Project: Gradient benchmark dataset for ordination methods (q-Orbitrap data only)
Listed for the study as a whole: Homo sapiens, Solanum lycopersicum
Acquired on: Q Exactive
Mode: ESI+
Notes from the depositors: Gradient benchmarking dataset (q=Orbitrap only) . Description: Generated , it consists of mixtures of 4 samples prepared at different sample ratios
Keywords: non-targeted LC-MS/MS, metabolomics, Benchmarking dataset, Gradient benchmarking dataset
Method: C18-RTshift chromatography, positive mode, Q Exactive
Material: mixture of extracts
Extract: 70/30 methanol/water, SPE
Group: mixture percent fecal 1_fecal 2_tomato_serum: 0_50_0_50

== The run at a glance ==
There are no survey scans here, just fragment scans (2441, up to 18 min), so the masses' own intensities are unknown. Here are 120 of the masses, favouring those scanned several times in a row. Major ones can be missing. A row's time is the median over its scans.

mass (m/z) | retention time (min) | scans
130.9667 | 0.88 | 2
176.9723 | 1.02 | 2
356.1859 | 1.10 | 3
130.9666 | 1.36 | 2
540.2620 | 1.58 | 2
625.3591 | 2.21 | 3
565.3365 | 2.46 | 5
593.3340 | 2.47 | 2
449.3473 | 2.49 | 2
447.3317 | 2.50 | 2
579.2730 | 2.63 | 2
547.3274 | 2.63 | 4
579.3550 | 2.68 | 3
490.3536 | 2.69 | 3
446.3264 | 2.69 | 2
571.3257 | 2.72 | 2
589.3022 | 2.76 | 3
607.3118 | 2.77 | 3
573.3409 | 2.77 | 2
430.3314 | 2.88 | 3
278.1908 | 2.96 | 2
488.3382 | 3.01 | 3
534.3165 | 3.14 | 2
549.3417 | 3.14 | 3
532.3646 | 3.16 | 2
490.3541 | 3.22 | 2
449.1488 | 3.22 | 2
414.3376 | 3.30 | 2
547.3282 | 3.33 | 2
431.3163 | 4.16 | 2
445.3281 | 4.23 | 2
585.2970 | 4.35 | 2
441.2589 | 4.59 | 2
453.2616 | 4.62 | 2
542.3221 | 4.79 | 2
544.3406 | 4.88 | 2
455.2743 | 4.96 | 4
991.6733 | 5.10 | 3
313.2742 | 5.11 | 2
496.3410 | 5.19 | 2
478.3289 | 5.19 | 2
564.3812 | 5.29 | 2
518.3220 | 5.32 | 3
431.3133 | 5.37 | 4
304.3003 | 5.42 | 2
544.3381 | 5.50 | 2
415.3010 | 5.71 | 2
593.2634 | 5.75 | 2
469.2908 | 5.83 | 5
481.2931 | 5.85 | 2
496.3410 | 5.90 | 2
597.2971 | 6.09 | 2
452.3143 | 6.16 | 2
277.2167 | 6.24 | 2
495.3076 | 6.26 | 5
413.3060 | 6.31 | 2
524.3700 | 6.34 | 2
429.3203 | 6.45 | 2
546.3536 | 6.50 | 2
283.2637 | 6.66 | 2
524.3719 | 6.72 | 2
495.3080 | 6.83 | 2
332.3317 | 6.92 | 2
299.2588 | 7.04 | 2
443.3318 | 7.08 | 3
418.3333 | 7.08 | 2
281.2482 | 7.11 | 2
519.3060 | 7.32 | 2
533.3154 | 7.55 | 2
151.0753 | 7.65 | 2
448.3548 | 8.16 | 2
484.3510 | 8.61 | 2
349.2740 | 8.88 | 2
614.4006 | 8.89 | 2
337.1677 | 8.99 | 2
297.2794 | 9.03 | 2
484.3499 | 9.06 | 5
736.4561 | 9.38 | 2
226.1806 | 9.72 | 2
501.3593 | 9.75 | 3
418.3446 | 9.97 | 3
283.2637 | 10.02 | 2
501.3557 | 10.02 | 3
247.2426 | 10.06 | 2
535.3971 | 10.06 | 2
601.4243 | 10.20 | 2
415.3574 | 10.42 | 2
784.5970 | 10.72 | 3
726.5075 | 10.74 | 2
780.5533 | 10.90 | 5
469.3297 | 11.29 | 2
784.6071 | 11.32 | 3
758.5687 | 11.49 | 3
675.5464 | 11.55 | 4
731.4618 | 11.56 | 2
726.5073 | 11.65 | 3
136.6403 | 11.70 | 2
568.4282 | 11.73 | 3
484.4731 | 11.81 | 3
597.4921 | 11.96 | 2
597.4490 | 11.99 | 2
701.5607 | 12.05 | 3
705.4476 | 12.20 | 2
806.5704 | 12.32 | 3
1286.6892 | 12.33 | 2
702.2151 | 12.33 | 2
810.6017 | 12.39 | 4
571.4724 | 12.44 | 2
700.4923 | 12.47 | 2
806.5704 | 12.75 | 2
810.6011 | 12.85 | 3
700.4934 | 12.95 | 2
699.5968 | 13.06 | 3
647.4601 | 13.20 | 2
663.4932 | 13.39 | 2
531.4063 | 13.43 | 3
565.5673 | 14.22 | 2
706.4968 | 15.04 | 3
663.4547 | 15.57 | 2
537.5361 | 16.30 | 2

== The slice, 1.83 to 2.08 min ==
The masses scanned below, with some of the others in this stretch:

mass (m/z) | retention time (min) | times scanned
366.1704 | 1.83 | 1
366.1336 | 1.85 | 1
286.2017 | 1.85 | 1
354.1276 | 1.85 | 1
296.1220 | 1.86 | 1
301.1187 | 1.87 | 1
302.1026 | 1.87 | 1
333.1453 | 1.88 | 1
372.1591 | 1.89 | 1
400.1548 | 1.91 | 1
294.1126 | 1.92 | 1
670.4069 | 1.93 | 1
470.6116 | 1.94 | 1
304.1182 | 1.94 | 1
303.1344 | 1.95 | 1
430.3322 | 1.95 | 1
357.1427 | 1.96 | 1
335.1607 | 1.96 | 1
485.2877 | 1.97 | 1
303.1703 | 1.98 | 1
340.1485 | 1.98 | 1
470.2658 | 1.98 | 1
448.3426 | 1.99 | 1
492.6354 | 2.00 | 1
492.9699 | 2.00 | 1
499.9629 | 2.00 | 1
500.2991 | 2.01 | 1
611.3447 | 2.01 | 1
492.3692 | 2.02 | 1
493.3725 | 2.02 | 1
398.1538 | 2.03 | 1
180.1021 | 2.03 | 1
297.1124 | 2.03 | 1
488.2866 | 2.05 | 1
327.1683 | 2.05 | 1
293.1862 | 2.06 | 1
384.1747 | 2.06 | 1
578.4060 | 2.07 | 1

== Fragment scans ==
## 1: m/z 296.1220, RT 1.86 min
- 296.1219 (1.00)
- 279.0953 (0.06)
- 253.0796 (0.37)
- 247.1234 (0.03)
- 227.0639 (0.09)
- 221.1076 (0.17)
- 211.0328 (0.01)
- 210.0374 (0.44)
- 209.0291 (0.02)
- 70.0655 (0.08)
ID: C17H17N3S, [M+H]+, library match (level 2). SMILES c1ccc2c(c1)N=C(N1CCNCC1)c1ccccc1S2 Stereochemistry is not determined.
Annotated peaks: 70.0655 C4H8N+ | 210.0374 C13H8NS+ (*C1=Nc2ccccc2Sc2ccccc21) | 211.0328 C12H7N2S+ (C5H11N lost) | 221.1076 C15H13N2+ (C2H5NS lost) | 227.0639 C13H11N2S+ (C4H7N lost) | 247.1234 C17H15N2+ (H3NS lost) | 253.0796 C15H13N2S+ (C2H5N lost) | 279.0953 C17H15N2S+ (NH3 lost) | 296.1219 C17H18N3S+ precursor

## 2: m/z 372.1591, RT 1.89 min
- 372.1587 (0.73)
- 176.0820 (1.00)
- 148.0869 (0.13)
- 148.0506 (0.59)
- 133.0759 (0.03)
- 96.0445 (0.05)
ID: C19H22ClN5O, seen as [M+H]+. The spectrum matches Trazodone, O=c1n(CCCN2CCN(c3cccc(Cl)c3)CC2)nc2ccccn12 (MSI level 2).
Annotated peaks: 96.0445 C5H6NO+ | 133.0759 C8H9N2+ | 148.0506 C7H6N3O+ (*Cn1nc2ccccn2c1=O) | 148.0869 C8H10N3+ | 176.0820 C9H10N3O+ (*CCCn1nc2ccccn2c1=O) | 372.1587 C19H23ClN5O+ precursor

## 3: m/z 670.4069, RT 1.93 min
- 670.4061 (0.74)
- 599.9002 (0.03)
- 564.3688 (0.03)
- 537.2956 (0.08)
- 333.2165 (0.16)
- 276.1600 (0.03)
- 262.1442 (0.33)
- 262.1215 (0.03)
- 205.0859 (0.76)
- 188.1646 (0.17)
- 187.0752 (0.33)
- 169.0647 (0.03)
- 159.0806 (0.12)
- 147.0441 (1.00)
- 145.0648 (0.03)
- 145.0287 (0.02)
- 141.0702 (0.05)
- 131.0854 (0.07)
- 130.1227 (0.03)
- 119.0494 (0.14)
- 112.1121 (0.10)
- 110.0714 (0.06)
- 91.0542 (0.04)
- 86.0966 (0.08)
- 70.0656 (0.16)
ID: Ranked ion formulas (unconfirmed): C37H56N3O8+ 0.25. Fragments with one fitting formula: 141.0702 C11H9+, 131.0854 C10H11+, 112.1121 C7H14N+, 110.0714 C5H8N3+, 86.0966 C5H12N+, 70.0656 C4H8N+. Possible markers: 70.0656 (proline immonium).

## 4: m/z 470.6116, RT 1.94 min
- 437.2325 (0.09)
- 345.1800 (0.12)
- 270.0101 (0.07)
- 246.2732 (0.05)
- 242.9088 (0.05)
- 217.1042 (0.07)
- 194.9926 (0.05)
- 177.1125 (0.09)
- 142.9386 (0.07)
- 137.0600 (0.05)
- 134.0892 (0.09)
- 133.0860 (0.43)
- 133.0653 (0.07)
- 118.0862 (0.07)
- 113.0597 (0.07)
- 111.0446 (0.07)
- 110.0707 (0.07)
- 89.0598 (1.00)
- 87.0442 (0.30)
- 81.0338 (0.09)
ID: Fragments with one fitting formula: 137.0600 C8H9O2+, 133.0860 C6H13O3+, 118.0862 C5H12NO2+, 113.0597 C6H9O2+, 111.0446 C6H7O2+, 89.0598 C4H9O2+, 87.0442 C4H7O2+, 81.0338 C5H5O+. Possible markers: 133.0860 (polyethylene glycol unit), 89.0598 (polyethylene glycol unit).

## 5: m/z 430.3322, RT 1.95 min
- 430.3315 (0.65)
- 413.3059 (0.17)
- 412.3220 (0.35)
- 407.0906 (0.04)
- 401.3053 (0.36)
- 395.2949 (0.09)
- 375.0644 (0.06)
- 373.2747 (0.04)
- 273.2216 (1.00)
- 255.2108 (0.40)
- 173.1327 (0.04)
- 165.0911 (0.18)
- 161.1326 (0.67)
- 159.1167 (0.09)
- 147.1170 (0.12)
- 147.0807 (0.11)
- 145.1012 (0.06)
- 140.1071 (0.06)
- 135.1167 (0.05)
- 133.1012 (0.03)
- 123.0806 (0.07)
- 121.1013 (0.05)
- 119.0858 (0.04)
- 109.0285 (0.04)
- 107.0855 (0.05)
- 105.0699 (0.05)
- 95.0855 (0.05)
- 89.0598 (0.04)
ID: Composition C27H44NO3+; not identified further.
Annotated peaks: 95.0855 C7H11+ | 105.0699 C8H9+ | 107.0855 C8H11+ | 109.0285 C6H5O2+ | 119.0858 C9H11+ | 123.0806 C8H11O+ | 135.1167 C10H15+ | 140.1071 C8H14NO+ | 145.1012 C11H13+ | 147.0807 C10H11O+ | 147.1170 C11H15+ | 159.1167 C12H15+ | 161.1326 C12H17+ | 165.0911 C10H13O2+ | 173.1327 C13H17+ | 255.2108 C19H27+ (C8H17NO3 lost) | 273.2216 C19H29O+ (C8H15NO2 lost) | 395.2949 C27H39O2+ (H2O + NH3 lost) | 401.3053 C26H41O3+ (CH3N lost) | 412.3220 C27H42NO2+ (H2O lost) | 413.3059 C27H41O3+ (NH3 lost) | 430.3315 C27H44NO3+ precursor

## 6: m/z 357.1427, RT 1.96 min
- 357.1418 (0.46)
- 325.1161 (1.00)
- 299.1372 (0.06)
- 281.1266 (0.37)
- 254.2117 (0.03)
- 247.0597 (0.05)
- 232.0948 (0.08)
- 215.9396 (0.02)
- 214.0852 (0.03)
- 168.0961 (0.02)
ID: C17H22N2NaO5+; most likely C17H22N2O5 as [M+Na]+. No structure assigned.
Annotated peaks: 232.0948 C11H15NNaO3+ (C6H7NO2 lost) | 247.0597 C13H11O5+ (C4H11N2Na lost) | 281.1266 C15H18N2NaO2+ (C2H4O3 lost) | 299.1372 C15H20N2NaO3+ (C2H2O2 lost) | 325.1161 C16H18N2NaO4+ (CH4O lost) | 357.1418 C17H22N2NaO5+ precursor

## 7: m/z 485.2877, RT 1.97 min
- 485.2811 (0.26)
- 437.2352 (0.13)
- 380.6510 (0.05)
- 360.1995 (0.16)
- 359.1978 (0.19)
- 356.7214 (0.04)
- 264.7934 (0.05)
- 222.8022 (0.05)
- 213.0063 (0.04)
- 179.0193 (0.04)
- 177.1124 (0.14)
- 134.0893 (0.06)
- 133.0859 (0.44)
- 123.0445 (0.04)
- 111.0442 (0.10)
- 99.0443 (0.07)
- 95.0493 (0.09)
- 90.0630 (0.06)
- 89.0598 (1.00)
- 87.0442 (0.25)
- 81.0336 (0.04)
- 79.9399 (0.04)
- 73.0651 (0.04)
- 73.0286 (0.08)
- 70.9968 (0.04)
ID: Ranked ion formulas (unconfirmed): C22H46O9P+ 0.27. Fragments with one fitting formula: 133.0859 C6H13O3+, 111.0442 C6H7O2+, 99.0443 C5H7O2+, 95.0493 C6H7O+, 89.0598 C4H9O2+, 87.0442 C4H7O2+, 73.0286 C3H5O2+. Possible markers: 133.0859 (polyethylene glycol unit), 89.0598 (polyethylene glycol unit).

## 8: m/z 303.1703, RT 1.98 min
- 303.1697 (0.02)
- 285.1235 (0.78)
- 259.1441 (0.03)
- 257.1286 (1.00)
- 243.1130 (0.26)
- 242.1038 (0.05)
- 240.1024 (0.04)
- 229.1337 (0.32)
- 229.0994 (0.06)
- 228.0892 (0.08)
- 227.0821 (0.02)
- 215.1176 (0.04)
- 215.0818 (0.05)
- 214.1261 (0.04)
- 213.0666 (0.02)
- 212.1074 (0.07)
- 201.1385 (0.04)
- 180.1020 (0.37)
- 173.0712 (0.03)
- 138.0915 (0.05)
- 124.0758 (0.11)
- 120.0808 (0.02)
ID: Best ion formula, uncertain: C17H23N2O3+. A better scan would help confirm this.
Annotated peaks: 124.0758 C7H10NO+ (C10H13NO2 lost) | 138.0915 C8H12NO+ (C9H11NO2 lost) | 180.1020 C10H14NO2+ (C7H9NO lost) | 212.1074 C14H14NO+ (C3H9NO2 lost) | 215.0818 C12H11N2O2+ (C5H12O lost) | 229.1337 C14H17N2O+ (C3H6O2 lost) | 240.1024 C15H14NO2+ | 243.1130 C14H15N2O2+ (C3H8O lost) | 257.1286 C15H17N2O2+ (C2H6O lost) | 303.1697 C17H23N2O3+ precursor

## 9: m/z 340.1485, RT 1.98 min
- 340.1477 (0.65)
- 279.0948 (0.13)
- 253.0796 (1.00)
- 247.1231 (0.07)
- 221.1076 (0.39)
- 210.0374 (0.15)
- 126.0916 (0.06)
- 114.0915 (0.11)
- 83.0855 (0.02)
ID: [M+H]+ of C19H21N3OS; best candidate, uncertain: Quetiapine Hydroxy Impurity, OCCN1CCN(C2=Nc3ccccc3Sc3ccccc32)CC1.
Annotated peaks: 114.0915 C6H12NO+ | 126.0916 C7H12NO+ | 210.0374 C13H8NS+ (C6H14N2O lost) | 221.1076 C15H13N2+ (C4H9NOS lost) | 247.1231 C17H15N2+ (C2H7NOS lost) | 253.0796 C15H13N2S+ (C4H9NO lost) | 279.0948 C17H15N2S+ (C2H7NO lost) | 340.1477 C19H22N3OS+ precursor
Candidates for C19H21N3OS [M+H]+, with the chance of each: 70% Quetiapine Hydroxy Impurity, OCCN1CCN(C2=Nc3ccccc3Sc3ccccc32)CC1 | 3% [CH2-][S+]1C2=C(C=C=C2)C(N2CCN(CCO)CC2)=Nc2ccccc21 (in silico) | 27% other

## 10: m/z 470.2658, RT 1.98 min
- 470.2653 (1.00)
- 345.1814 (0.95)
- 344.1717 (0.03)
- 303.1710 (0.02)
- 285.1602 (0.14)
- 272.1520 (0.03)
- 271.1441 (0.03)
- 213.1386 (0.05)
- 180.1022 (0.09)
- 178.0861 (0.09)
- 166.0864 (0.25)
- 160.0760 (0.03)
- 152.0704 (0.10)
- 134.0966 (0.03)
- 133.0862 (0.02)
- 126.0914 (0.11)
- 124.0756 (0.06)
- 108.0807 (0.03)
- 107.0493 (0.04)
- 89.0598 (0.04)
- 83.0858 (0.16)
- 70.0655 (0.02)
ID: Best ion formula, uncertain: C26H36N3O5+. May be an in-source fragment.
Annotated peaks: 83.0858 C6H11+ | 107.0493 C7H7O+ | 124.0756 C7H10NO+ | 126.0914 C7H12NO+ | 152.0704 C8H10NO2+ | 166.0864 C9H12NO2+ | 178.0861 C10H12NO2+ | 180.1022 C10H14NO2+ | 213.1386 C14H17N2+ | 285.1602 C17H21N2O2+ (C9H15NO3 lost) | 345.1814 C19H25N2O4+ (C7H11NO lost) | 470.2653 C26H36N3O5+ precursor

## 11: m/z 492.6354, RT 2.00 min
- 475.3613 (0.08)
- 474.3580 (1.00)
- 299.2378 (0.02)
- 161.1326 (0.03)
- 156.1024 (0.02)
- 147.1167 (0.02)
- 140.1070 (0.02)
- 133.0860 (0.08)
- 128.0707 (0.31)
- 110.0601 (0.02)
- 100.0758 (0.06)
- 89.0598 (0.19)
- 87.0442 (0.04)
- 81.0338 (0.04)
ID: Fragments with one fitting formula: 133.0860 C6H13O3+, 128.0707 C6H10NO2+, 100.0758 C5H10NO+, 89.0598 C4H9O2+. Possible markers: 89.0598 (polyethylene glycol unit).

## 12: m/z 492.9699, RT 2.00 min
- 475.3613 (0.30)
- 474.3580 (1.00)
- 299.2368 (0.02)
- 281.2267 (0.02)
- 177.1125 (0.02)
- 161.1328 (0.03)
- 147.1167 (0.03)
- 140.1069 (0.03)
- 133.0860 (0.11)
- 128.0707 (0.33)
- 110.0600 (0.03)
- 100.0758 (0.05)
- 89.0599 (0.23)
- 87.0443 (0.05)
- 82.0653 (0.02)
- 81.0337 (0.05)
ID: Fragments with one fitting formula: 133.0860 C6H13O3+, 128.0707 C6H10NO2+, 100.0758 C5H10NO+, 89.0599 C4H9O2+, 87.0443 C4H7O2+. Possible markers: 89.0599 (polyethylene glycol unit).

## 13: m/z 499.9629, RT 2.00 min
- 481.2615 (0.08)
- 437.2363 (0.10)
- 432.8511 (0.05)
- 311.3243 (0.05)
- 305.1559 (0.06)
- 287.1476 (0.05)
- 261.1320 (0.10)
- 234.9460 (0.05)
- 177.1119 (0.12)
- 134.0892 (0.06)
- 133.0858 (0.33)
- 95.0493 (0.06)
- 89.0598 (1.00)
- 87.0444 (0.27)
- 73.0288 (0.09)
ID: Fragments with one fitting formula: 133.0858 C6H13O3+, 95.0493 C6H7O+, 89.0598 C4H9O2+, 87.0444 C4H7O2+, 73.0288 C3H5O2+. Possible markers: 133.0858 (polyethylene glycol unit), 89.0598 (polyethylene glycol unit).

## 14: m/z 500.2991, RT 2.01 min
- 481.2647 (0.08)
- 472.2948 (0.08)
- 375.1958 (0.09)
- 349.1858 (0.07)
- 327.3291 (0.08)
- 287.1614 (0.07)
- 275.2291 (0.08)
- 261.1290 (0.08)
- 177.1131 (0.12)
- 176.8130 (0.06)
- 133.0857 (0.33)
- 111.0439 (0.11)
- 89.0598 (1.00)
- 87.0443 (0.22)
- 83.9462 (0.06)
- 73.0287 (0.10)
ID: Ranked ion formulas (unconfirmed): C27H43NNaO6+ 0.10. Fragments with one fitting formula: 133.0857 C6H13O3+, 111.0439 C6H7O2+, 89.0598 C4H9O2+, 87.0443 C4H7O2+, 73.0287 C3H5O2+. Possible markers: 133.0857 (polyethylene glycol unit), 89.0598 (polyethylene glycol unit).

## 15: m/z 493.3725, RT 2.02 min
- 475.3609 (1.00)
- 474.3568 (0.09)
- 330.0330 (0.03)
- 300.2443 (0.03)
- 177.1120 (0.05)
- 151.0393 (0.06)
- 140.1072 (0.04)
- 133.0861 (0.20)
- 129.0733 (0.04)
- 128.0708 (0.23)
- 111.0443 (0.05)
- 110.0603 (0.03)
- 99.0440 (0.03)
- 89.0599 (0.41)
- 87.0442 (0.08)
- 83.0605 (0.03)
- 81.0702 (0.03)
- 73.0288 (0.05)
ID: Best ion formula, uncertain: C29H50NO5+. What was isolated is the M+1 isotope of that ion.

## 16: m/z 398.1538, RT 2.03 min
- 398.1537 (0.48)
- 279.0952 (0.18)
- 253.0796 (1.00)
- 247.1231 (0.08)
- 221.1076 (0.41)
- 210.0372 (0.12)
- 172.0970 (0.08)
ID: Likely O=C(O)COCCN1CCN(C2=Nc3ccccc3Sc3ccccc32)CC1 (C21H23N3O3S, [M+H]+).
Annotated peaks: 172.0970 C8H14NO3+ | 210.0372 C13H8NS+ (*C1=Nc2ccccc2Sc2ccccc21) | 221.1076 C15H13N2+ (C6H11NO3S lost) | 247.1231 C17H15N2+ (C4H9NO3S lost) | 253.0796 C15H13N2S+ (C6H11NO3 lost) | 279.0952 C17H15N2S+ (C4H9NO3 lost) | 398.1537 C21H24N3O3S+ precursor
Candidates for C21H23N3O3S [M+H]+, with the chance of each: 75% O=C(O)COCCN1CCN(C2=Nc3ccccc3Sc3ccccc32)CC1 | 25% other

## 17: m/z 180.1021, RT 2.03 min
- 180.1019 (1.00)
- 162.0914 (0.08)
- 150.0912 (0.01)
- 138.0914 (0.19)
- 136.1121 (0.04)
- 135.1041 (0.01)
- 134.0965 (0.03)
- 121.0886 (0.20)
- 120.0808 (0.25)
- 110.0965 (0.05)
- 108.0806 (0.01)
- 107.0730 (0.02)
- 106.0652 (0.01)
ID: Composition C10H14NO2+; not identified further. Class: Pyridines and derivatives.
Annotated peaks: 106.0652 C7H8N+ (C3H6O2 lost) | 110.0965 C7H12N+ (C3H2O2 lost) | 120.0808 C8H10N+ (C2H4O2 lost) | 134.0965 C9H12N+ (CH2O2 lost) | 136.1121 C9H14N+ (CO2 lost) | 138.0914 C8H12NO+ (C2H2O lost) | 162.0914 C10H12NO+ (H2O lost) | 180.1019 C10H14NO2+ precursor

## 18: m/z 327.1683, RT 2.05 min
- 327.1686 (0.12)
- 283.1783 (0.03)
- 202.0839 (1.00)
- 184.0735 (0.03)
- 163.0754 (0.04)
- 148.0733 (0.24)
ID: Best ion formula, uncertain: C17H24N2NaO3+.
Annotated peaks: 148.0733 C7H11NNaO+ (C10H13NO2 lost) | 163.0754 C10H11O2+ (C7H13N2NaO lost) | 202.0839 C10H13NNaO2+ (C7H11NO lost) | 327.1686 C17H24N2NaO3+ precursor

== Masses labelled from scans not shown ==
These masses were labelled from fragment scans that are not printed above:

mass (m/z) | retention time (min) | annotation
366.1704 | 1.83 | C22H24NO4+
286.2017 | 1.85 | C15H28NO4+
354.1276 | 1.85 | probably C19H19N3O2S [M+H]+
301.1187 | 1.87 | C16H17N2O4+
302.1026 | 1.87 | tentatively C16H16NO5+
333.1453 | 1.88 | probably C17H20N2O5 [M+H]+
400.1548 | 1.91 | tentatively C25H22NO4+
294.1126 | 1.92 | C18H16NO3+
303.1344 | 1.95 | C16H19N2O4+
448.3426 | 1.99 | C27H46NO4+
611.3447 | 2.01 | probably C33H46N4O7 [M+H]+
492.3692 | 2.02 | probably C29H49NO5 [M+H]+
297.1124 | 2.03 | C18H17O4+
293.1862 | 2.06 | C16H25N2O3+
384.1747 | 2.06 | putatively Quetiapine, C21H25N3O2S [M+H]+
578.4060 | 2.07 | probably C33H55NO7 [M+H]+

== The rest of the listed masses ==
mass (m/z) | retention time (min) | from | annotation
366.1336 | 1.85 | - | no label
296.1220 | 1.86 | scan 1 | putatively c1ccc2c(c1)N=C(N1CCNCC1)c1ccccc1S2, C17H17N3S [M+H]+
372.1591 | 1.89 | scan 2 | putatively Trazodone, C19H22ClN5O [M+H]+
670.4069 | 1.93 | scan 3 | no label
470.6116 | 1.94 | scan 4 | no label
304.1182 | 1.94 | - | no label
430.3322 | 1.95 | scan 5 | C27H44NO3+
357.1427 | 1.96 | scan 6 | probably C17H22N2O5 [M+Na]+
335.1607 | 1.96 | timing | probably [M+H]+ of the molecule that gives 357.1427 (C17H22N2O5)
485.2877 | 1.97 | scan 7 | no label
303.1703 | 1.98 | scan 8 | tentatively C17H23N2O3+
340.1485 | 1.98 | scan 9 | tentatively Quetiapine Hydroxy Impurity, C19H21N3OS [M+H]+
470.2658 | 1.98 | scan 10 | tentatively C26H36N3O5+
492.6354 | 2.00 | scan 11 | no label
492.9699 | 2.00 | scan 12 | no label
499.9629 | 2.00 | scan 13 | no label
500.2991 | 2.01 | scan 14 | no label
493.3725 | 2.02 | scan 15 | perhaps an isotope peak of C29H50NO5+
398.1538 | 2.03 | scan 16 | likely O=C(O)COCCN1CCN(C2=Nc3ccccc3Sc3ccccc32)CC1, C21H23N3O3S [M+H]+
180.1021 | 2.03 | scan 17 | C10H14NO2+
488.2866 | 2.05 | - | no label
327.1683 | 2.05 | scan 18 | tentatively C17H24N2NaO3+

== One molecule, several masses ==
- At 1.96 min, 2 masses probably come from one molecule, C17H22N2O5: 357.1427 [M+Na]+ and 335.1607 [M+H]+.